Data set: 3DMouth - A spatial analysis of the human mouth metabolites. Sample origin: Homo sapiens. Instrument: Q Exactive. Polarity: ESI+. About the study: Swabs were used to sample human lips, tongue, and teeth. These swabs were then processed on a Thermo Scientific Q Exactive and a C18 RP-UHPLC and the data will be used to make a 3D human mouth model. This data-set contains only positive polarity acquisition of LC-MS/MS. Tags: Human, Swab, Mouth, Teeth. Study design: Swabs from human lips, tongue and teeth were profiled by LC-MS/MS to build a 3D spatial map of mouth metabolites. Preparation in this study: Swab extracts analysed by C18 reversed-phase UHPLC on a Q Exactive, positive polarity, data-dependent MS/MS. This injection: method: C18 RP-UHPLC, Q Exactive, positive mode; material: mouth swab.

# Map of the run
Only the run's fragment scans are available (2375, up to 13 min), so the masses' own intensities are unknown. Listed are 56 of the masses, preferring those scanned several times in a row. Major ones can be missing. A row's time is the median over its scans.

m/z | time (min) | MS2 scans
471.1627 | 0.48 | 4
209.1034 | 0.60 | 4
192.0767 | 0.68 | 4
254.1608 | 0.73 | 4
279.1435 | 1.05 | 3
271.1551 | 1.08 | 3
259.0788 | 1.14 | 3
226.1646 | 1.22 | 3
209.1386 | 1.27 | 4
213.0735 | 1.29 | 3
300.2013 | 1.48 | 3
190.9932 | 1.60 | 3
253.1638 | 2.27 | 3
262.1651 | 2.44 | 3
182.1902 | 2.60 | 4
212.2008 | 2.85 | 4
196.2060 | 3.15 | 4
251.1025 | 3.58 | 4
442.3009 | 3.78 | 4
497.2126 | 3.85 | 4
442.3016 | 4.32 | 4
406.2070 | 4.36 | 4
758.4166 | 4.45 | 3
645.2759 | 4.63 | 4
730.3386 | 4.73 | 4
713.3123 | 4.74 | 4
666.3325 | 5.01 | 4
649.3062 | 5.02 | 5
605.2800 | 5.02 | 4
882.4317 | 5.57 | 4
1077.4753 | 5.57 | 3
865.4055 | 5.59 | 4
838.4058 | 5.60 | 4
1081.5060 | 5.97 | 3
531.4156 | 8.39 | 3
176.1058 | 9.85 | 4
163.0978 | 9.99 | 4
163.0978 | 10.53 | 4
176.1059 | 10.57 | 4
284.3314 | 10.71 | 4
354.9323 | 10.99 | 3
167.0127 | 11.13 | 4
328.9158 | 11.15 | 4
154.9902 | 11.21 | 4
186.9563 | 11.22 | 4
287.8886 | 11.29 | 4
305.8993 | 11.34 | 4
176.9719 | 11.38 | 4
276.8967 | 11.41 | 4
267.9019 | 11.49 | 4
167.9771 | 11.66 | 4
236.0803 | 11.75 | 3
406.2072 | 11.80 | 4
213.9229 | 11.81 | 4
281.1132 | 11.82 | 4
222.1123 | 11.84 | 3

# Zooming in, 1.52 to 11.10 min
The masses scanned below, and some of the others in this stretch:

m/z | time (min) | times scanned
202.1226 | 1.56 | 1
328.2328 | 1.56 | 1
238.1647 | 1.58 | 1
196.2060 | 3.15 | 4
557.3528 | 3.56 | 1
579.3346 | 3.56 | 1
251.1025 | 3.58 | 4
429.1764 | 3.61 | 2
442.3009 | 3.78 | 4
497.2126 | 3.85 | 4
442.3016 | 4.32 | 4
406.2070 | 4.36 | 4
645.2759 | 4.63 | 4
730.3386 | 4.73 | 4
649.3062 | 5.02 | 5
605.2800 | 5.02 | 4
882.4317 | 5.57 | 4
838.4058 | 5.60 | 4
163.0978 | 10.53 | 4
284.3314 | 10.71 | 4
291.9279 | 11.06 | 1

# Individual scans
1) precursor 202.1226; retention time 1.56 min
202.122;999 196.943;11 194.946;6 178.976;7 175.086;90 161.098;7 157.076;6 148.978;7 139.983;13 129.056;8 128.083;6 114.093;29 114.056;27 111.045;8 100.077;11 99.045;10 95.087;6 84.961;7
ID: Low-mass fragments fit 95.087 C7H11+. No formula scored well. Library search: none.

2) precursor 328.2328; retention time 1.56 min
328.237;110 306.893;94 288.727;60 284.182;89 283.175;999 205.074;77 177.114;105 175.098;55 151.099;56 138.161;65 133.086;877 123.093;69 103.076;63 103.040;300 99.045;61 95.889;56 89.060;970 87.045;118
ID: Tentatively CCOCCOCCOCCOCCOCCOCCO (C14H30O7, [M+NH4]+). Class: Organooxygen compounds.
Chance of each structure for C14H30O7 [M+NH4]+: 0.60 CCOCCOCCOCCOCCOCCOCCO | 0.40 something else
Assigned peaks: 328.237 C14H34NO7+ (precursor) | 283.175 C12H27O7+ (loss of C2H7N) | 177.114 C8H17O4+ | 175.098 C8H15O4+ | 103.076 C5H11O2+ | 103.040 C4H7O3+ | 99.045 C5H7O2+ | 89.060 C4H9O2+ | 87.045 C4H7O2+

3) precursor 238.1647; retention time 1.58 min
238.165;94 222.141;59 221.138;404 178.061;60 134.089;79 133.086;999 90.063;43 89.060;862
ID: Tentatively 15-Crown-5, C1COCCOCCOCCOCCO1 (C10H20O5, [M+NH4]+). Class: Organooxygen compounds.
Chance of each structure: 0.59 15-Crown-5, C1COCCOCCOCCOCCO1 as [M+NH4]+ | 0.05 2-[2-[2-[2-(2-aminoethoxy)ethoxy]ethoxy]ethoxy]ethanol, NCCOCCOCCOCCOCCO as [M+H]+ | 0.36 something else
Assigned peaks: 238.165 C10H24NO5+ (precursor) | 221.138 C10H21O5+ (loss of NH3) | 89.060 C4H9O2+

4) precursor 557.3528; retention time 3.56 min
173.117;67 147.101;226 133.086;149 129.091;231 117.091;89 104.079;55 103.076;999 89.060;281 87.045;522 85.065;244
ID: Tentatively C=CCOCCOCCOCCOCCOCCOCCOCCOCCOCCOCCOCCOC (C26H52O12, [M+H]+). Class: Organooxygen compounds.
Chance of each structure for C26H52O12 [M+H]+: 0.61 C=CCOCCOCCOCCOCCOCCOCCOCCOCCOCCOCCOCCOC | 0.06 COCCOCCOCCOCCOCCOCCOCCOCCOCCOCCOC1CCCCO1 | 0.03 C=COCCCOCCOCCOCCOCCOCCOCCOCCOCCOCCOCCOC | 0.30 something else
Assigned peaks: 173.117 C9H17O3+ | 147.101 C7H15O3+ | 129.091 C7H13O2+ | 117.091 C6H13O2+ | 103.076 C5H11O2+ | 89.060 C4H9O2+ | 87.045 C4H7O2+ | 85.065 C5H9O+

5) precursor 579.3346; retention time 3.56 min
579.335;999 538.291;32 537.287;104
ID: Comes out with scan 4, and the two masses fit one molecule, C26H52O12, as [M+H]+ there and [M+Na]+ here. Tentatively C=CCOCCOCCOCCOCCOCCOCCOCCOCCOCCOCCOCCOC (C26H52O12, [M+Na]+). This ion alone may not settle the call.
Assigned peaks: 579.335 C26H52NaO12+ (precursor) | 537.287 C23H46NaO12+ (loss of C3H6)

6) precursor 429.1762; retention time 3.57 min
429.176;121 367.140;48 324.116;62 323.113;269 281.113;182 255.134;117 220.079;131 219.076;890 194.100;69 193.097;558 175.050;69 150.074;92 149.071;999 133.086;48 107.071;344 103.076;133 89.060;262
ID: Ion formula probably C21H25N4O6+.
Chance of each structure for C21H24N4O6 [M+H]+: 0.14 Cc1ccc(NC(=O)Nc2ccc(C)c(NC(=O)OCCOCCO)c2)cc1N=C=O (in silico) | 0.86 something else
Assigned peaks: 429.176 C21H25N4O6+ (precursor) | 367.140 C19H19N4O4+ (loss of C2H6O2) | 323.113 C17H15N4O3+ | 281.113 C13H17N2O5+ | 219.076 C11H11N2O3+ | 193.097 C10H13N2O2+ | 175.050 C9H7N2O2+ | 149.071 C8H9N2O+ | 107.071 C4H11O3+ | 103.076 C5H11O2+

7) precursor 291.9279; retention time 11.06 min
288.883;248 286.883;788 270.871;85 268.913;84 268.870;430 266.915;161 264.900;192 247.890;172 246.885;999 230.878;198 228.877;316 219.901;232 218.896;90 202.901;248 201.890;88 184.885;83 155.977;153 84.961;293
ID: Likely inorganic or metal-containing ion.

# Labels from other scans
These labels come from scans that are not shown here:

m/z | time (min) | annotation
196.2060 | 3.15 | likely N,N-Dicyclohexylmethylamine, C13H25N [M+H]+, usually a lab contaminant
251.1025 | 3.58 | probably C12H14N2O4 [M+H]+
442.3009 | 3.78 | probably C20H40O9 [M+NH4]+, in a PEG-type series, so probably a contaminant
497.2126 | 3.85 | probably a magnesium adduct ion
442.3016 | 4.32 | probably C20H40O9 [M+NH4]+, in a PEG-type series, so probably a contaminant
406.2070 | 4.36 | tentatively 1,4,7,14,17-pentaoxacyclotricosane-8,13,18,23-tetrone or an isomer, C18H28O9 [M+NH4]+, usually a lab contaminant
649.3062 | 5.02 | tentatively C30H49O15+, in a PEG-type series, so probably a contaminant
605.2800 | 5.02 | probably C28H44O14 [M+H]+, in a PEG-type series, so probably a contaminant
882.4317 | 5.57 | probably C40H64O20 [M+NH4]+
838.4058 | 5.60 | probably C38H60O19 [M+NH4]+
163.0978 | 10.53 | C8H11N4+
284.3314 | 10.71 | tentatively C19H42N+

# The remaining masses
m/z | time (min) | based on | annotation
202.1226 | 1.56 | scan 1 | no label
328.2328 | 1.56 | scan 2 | tentatively CCOCCOCCOCCOCCOCCOCCO, C14H30O7 [M+NH4]+, usually a lab contaminant
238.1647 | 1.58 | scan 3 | tentatively 15-Crown-5, C10H20O5 [M+NH4]+, usually a lab contaminant
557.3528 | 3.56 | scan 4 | tentatively C=CCOCCOCCOCCOCCOCCOCCOCCOCCOCCOCCOCCOC, C26H52O12 [M+H]+, usually a lab contaminant
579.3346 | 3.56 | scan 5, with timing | probably [M+Na]+ of the molecule that gives 557.3528 (tentatively C=CCOCCOCCOCCOCCOCCOCCOCCOCCOCCOCCOCCOC), usually a lab contaminant
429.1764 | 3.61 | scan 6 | tentatively C21H25N4O6+
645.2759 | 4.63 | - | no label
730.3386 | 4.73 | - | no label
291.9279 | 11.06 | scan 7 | probably an inorganic or metal-containing ion

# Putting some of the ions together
- At 3.56 min, 2 masses probably come from one molecule, tentatively C=CCOCCOCCOCCOCCOCCOCCOCCOCCOCCOCCOCCOC (C26H52O12), usually a lab contaminant: 557.3528 [M+H]+ and 579.3346 [M+Na]+.